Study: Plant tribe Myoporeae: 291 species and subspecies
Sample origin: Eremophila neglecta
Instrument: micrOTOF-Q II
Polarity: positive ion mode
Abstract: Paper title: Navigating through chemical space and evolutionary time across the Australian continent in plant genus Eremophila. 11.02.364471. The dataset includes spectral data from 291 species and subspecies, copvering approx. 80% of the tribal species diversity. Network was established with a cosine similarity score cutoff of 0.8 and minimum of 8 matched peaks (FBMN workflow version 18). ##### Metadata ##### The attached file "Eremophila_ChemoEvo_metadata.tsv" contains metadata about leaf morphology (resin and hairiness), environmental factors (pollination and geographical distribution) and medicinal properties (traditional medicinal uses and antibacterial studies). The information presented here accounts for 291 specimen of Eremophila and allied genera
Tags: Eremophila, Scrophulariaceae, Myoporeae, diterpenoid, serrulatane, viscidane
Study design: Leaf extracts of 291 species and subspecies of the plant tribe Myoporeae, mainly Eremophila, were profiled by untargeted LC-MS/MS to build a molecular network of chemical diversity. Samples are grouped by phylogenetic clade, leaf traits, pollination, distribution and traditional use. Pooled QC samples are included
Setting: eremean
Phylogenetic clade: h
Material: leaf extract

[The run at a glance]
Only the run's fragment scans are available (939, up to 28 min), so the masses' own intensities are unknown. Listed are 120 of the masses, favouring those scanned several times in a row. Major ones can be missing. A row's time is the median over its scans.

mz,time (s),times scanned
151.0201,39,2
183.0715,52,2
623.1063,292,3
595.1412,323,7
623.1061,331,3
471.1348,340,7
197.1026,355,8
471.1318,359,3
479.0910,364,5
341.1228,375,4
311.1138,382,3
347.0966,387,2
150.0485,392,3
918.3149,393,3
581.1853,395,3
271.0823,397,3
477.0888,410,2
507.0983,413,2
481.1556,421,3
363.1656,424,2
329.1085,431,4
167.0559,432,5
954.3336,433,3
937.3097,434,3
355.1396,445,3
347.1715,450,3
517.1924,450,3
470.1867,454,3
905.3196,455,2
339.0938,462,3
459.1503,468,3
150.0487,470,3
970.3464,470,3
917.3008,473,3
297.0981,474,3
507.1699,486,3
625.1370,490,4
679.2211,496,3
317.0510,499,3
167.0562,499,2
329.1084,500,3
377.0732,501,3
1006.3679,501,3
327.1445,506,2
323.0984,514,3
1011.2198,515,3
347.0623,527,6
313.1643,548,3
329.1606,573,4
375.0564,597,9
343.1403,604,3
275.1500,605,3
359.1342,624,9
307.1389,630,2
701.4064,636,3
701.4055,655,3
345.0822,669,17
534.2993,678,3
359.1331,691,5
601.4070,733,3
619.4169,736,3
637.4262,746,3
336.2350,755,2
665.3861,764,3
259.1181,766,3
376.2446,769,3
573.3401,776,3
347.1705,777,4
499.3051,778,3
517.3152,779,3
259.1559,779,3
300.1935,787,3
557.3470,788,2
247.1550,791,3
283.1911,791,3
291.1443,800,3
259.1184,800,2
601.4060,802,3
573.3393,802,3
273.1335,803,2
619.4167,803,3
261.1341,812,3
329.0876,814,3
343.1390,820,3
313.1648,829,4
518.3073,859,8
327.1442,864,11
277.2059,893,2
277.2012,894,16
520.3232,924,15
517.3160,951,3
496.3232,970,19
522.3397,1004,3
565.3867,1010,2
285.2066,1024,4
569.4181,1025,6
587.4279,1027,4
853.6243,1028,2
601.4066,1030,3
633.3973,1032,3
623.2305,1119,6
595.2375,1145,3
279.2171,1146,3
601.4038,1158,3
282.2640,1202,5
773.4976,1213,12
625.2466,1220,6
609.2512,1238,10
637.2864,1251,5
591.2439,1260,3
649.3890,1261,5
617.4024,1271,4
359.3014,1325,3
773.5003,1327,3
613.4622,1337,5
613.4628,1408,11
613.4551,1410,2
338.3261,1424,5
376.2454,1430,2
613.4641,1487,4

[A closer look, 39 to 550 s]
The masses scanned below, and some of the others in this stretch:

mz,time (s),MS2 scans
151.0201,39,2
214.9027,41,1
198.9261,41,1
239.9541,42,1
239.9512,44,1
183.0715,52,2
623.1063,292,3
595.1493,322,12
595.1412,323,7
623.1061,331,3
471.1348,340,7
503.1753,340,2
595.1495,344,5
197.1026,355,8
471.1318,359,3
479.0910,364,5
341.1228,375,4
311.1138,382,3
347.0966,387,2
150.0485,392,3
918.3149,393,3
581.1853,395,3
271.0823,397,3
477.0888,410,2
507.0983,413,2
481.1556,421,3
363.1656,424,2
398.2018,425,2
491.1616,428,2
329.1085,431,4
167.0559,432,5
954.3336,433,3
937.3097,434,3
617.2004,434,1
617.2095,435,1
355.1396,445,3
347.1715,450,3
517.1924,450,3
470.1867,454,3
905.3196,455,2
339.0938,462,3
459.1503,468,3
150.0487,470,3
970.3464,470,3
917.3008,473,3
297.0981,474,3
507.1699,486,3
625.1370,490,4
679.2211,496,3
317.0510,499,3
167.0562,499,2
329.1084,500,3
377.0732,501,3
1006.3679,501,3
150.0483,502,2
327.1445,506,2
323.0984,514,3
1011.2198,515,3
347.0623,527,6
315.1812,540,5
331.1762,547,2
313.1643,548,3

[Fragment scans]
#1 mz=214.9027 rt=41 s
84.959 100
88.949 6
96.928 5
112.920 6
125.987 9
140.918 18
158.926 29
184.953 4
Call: Likely inorganic or metal-containing ion.

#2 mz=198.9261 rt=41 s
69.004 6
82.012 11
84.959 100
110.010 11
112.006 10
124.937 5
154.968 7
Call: Likely inorganic or metal-containing ion. This scan alone may not settle the call.

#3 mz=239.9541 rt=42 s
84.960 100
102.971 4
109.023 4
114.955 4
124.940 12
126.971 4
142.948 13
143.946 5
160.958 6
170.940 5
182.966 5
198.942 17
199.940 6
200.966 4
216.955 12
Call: Likely inorganic or metal-containing ion.

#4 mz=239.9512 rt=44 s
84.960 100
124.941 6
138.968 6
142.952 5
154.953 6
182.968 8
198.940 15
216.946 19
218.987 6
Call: Likely inorganic or metal-containing ion.

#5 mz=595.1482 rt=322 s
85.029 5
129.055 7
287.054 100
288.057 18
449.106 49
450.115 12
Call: C30H27O13+; most likely C30H26O13 as [M+H]+. No structure assigned. Class: Flavonoids.
Ranked candidates for C30H26O13 [M+H]+: 10% Tiliroside, O=C(C=Cc1ccc(O)cc1)OCC1OC(Oc2c(-c3ccc(O)cc3)oc3cc(O)cc(O)c3c2=O)C(O)C(O)C1O; 5% buddlenoid A, O=C(C=Cc1ccc(O)cc1)OCC1OC(Oc2cc(O)c3c(=O)c(O)c(-c4ccc(O)cc4)oc3c2)C(O)C(O)C1O; 4% O=C(C=Cc1ccc(O)cc1)OCC1OC(Oc2cc3c(O)cc(=O)cc-3oc2-c2ccc(O)c(O)c2)C(O)C(O)C1O; 3% 7-O-(4-Hydroxycinnamoyl) astragalin, O=C(C=Cc1ccc(O)cc1)Oc1cc(O)c2c(=O)c(OC3OC(CO)C(O)C(O)C3O)c(-c3ccc(O)cc3)oc2c1; 78% not listed
Peak formulas, by exact mass: 85.029 = C4H5O2+; 129.055 = C6H9O3+; 287.054 = C15H11O6+

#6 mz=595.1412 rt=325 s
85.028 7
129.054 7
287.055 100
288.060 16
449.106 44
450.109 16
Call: C30H27O13+; most likely C30H26O13 as [M+H]+. No structure assigned. Class: Flavonoids.
Ranked candidates for C30H26O13 [M+H]+: 10% Tiliroside, O=C(C=Cc1ccc(O)cc1)OCC1OC(Oc2c(-c3ccc(O)cc3)oc3cc(O)cc(O)c3c2=O)C(O)C(O)C1O; 5% buddlenoid A, O=C(C=Cc1ccc(O)cc1)OCC1OC(Oc2cc(O)c3c(=O)c(O)c(-c4ccc(O)cc4)oc3c2)C(O)C(O)C1O; 4% O=C(C=Cc1ccc(O)cc1)OCC1OC(Oc2cc3c(O)cc(=O)cc-3oc2-c2ccc(O)c(O)c2)C(O)C(O)C1O; 3% 7-O-(4-Hydroxycinnamoyl) astragalin, O=C(C=Cc1ccc(O)cc1)Oc1cc(O)c2c(=O)c(OC3OC(CO)C(O)C(O)C3O)c(-c3ccc(O)cc3)oc2c1; 78% not listed
Peak formulas, by exact mass: 85.028 = C4H5O2+; 129.054 = C6H9O3+; 287.055 = C15H11O6+

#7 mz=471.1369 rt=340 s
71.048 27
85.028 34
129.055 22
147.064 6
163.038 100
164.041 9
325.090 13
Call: Likely metal adduct ion.

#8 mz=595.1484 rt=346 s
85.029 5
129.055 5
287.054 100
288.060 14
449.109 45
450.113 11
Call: C30H27O13+; most likely C30H26O13 as [M+H]+. No structure assigned. Class: Flavonoids.
Ranked candidates for C30H26O13 [M+H]+: 10% Tiliroside, O=C(C=Cc1ccc(O)cc1)OCC1OC(Oc2c(-c3ccc(O)cc3)oc3cc(O)cc(O)c3c2=O)C(O)C(O)C1O; 5% buddlenoid A, O=C(C=Cc1ccc(O)cc1)OCC1OC(Oc2cc(O)c3c(=O)c(O)c(-c4ccc(O)cc4)oc3c2)C(O)C(O)C1O; 4% O=C(C=Cc1ccc(O)cc1)OCC1OC(Oc2cc3c(O)cc(=O)cc-3oc2-c2ccc(O)c(O)c2)C(O)C(O)C1O; 3% 7-O-(4-Hydroxycinnamoyl) astragalin, O=C(C=Cc1ccc(O)cc1)Oc1cc(O)c2c(=O)c(OC3OC(CO)C(O)C(O)C3O)c(-c3ccc(O)cc3)oc2c1; 78% not listed
Peak formulas, by exact mass: 85.029 = C4H5O2+; 129.055 = C6H9O3+; 287.054 = C15H11O6+; 449.109 = C21H21O11+

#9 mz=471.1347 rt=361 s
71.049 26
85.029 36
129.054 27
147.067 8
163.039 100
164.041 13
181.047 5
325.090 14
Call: Likely metal adduct ion.

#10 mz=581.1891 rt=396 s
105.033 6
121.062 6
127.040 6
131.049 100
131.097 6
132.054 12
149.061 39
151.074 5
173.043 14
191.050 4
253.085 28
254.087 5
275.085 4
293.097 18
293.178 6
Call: Ion formula probably C27H33O14+. This scan alone may not settle the call.
Peak formulas, by exact mass: 105.033 = C7H5O+; 127.040 = C6H7O3+; 131.049 = C9H7O+; 149.061 = C9H9O2+; 151.074 = C9H11O2+; 173.043 = C7H9O5+; 253.085 = C16H13O3+; 293.097 = C22H13O+; 293.178 = C17H25O4+

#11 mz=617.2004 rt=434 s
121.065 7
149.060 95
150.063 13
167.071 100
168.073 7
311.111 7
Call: Ion formula probably C27H37O16+.
Peak formulas, by exact mass: 121.065 = C8H9O+; 149.060 = C9H9O2+; 167.071 = C9H11O3+; 311.111 = C15H19O7+

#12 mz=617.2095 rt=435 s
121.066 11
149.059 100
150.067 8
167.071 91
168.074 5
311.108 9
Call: Ion formula probably C27H37O16+.
Peak formulas, by exact mass: 121.066 = C8H9O+; 149.059 = C9H9O2+; 167.071 = C9H11O3+; 311.108 = C22H15O2+

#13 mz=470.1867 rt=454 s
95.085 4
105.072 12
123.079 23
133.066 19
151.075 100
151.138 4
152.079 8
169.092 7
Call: C18H32NO13+; most likely C18H28O13 as [M+NH4]+. No structure assigned.
Peak formulas, by exact mass: 95.085 = C7H11+; 123.079 = C8H11O+; 133.066 = C9H9O+; 151.075 = C9H11O2+

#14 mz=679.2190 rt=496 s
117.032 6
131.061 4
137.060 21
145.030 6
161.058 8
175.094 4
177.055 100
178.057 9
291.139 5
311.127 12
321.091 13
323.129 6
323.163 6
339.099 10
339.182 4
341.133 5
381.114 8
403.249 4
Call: Ion formula probably C32H39O16+. This scan alone may not settle the call.
Peak formulas, by exact mass: 117.032 = C8H5O+; 137.060 = C8H9O2+; 177.055 = C10H9O3+; 291.139 = C20H19O2+; 311.127 = C19H19O4+; 321.091 = C23H13O2+; 323.129 = C20H19O4+; 323.163 = C21H23O3+; 339.099 = C23H15O3+; 339.182 = C18H27O6+; 341.133 = C27H17+; 381.114 = C18H21O9+; 403.249 = C24H35O5+

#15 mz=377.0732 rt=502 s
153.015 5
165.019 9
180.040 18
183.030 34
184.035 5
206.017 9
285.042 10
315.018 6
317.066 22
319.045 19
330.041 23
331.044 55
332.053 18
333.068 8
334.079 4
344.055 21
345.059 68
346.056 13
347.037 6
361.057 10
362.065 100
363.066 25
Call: Likely metal adduct ion.

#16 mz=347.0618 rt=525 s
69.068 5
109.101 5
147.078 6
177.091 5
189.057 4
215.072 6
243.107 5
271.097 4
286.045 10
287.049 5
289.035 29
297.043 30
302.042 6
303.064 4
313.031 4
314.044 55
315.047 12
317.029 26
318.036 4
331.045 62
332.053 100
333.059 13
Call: Likely metal adduct ion. This scan alone may not settle the call.

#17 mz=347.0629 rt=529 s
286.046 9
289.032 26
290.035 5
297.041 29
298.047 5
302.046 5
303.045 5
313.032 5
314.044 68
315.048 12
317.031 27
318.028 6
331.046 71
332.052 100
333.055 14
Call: Likely metal adduct ion. This scan alone may not settle the call.

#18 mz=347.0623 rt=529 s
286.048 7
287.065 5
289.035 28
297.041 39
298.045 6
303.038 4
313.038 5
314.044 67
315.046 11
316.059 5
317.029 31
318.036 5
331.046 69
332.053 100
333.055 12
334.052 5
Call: Likely metal adduct ion. This scan alone may not settle the call.

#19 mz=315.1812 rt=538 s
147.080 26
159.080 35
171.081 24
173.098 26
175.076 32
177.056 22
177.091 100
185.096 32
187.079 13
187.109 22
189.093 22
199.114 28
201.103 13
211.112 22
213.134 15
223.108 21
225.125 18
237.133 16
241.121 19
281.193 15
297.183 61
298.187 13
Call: Probably not a sample metabolite as such: calcium adduct ion, CaC14H31N2OS+.

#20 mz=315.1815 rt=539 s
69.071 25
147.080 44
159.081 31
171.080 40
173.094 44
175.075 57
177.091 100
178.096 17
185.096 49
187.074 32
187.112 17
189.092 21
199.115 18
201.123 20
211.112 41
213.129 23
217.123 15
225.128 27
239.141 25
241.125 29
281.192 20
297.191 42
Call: Probably not a sample metabolite as such: calcium adduct ion, CaC14H31N2OS+.

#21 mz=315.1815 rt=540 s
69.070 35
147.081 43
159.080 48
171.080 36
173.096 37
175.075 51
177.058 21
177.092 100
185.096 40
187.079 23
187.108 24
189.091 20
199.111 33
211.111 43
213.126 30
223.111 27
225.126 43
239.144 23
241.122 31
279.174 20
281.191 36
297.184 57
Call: Probably not a sample metabolite as such: calcium adduct ion, CaC14H31N2OS+.

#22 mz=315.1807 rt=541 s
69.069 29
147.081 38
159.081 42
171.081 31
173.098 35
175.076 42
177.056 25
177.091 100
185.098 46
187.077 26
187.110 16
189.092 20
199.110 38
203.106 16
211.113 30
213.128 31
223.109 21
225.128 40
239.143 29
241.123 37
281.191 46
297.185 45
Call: Probably not a sample metabolite as such: calcium adduct ion, CaC14H31N2OS+.

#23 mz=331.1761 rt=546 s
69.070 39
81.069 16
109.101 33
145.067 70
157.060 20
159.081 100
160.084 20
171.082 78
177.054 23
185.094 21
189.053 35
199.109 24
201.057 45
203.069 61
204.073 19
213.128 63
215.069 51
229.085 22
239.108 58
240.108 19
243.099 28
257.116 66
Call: Probably not a sample metabolite as such: calcium adduct ion, CaC15H31O5+.

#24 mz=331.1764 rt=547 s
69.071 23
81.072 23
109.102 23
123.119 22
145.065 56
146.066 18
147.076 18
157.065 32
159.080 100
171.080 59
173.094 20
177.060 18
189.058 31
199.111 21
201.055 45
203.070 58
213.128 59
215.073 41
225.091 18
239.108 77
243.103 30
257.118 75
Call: Probably not a sample metabolite as such: calcium adduct ion, CaC15H31O5+.

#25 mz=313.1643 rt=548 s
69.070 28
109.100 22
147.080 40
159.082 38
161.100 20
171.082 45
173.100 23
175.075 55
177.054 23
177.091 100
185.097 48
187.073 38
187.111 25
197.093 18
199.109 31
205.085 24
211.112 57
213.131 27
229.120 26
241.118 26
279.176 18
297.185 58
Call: Ion formula probably C16H25O6+. This spectrum alone may not be enough to confirm it.
Peak formulas, by exact mass: 69.070 = C5H9+; 109.100 = C8H13+; 147.080 = C10H11O+; 159.082 = C11H11O+; 171.082 = C12H11O+; 177.091 = C11H13O2+; 185.097 = C13H13O+; 187.111 = C13H15O+; 199.109 = C14H15O+; 211.112 = C15H15O+; 229.120 = C15H17O2+

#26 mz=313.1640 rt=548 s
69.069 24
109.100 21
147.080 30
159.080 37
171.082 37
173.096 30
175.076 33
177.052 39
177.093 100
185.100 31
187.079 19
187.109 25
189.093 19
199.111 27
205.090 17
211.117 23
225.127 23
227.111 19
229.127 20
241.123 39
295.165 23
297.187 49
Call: Ion formula probably C16H25O6+. This spectrum alone may not be enough to confirm it. Some main peaks are unassigned, so the spectrum may be mixed.

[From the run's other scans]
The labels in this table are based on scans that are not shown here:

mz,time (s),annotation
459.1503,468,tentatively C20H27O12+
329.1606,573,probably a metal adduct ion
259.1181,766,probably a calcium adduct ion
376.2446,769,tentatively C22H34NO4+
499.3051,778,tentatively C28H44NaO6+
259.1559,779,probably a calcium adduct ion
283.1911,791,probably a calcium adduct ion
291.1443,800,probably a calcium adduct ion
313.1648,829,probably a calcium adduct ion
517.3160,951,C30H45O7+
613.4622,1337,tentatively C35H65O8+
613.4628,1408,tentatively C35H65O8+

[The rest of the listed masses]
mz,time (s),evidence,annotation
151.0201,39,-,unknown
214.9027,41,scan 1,probably an inorganic or metal-containing ion
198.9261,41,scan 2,probably an inorganic or metal-containing ion
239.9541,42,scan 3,probably an inorganic or metal-containing ion
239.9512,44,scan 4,probably an inorganic or metal-containing ion
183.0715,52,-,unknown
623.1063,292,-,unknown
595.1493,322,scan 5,probably C30H26O13 [M+H]+
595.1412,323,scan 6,probably C30H26O13 [M+H]+
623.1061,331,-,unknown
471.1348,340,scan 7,probably a metal adduct ion
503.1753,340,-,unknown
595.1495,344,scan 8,probably C30H26O13 [M+H]+
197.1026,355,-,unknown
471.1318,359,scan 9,probably a metal adduct ion
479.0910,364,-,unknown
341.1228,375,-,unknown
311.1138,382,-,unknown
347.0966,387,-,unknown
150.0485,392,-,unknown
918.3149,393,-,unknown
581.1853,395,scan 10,tentatively C27H33O14+
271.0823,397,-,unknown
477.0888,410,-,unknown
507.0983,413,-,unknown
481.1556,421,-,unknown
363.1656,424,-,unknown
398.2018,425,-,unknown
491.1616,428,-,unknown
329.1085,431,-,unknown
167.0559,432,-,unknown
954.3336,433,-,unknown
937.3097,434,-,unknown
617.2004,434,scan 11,tentatively C27H37O16+
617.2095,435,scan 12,tentatively C27H37O16+
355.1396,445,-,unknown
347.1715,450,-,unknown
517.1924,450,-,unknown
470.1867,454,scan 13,probably C18H28O13 [M+NH4]+
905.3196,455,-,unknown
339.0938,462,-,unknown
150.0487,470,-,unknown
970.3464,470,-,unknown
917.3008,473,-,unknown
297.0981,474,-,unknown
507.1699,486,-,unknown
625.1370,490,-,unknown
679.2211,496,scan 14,tentatively C32H39O16+
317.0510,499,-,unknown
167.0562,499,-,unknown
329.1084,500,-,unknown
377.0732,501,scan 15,probably a metal adduct ion
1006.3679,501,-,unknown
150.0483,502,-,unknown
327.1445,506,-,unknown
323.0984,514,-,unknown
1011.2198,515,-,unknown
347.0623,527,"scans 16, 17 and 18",probably a metal adduct ion
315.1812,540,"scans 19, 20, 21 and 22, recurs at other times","probably a calcium adduct ion (perhaps background, or a peak's tail)"
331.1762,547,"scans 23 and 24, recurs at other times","probably a calcium adduct ion (perhaps background, or a peak's tail)"
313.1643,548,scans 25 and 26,tentatively C16H25O6+
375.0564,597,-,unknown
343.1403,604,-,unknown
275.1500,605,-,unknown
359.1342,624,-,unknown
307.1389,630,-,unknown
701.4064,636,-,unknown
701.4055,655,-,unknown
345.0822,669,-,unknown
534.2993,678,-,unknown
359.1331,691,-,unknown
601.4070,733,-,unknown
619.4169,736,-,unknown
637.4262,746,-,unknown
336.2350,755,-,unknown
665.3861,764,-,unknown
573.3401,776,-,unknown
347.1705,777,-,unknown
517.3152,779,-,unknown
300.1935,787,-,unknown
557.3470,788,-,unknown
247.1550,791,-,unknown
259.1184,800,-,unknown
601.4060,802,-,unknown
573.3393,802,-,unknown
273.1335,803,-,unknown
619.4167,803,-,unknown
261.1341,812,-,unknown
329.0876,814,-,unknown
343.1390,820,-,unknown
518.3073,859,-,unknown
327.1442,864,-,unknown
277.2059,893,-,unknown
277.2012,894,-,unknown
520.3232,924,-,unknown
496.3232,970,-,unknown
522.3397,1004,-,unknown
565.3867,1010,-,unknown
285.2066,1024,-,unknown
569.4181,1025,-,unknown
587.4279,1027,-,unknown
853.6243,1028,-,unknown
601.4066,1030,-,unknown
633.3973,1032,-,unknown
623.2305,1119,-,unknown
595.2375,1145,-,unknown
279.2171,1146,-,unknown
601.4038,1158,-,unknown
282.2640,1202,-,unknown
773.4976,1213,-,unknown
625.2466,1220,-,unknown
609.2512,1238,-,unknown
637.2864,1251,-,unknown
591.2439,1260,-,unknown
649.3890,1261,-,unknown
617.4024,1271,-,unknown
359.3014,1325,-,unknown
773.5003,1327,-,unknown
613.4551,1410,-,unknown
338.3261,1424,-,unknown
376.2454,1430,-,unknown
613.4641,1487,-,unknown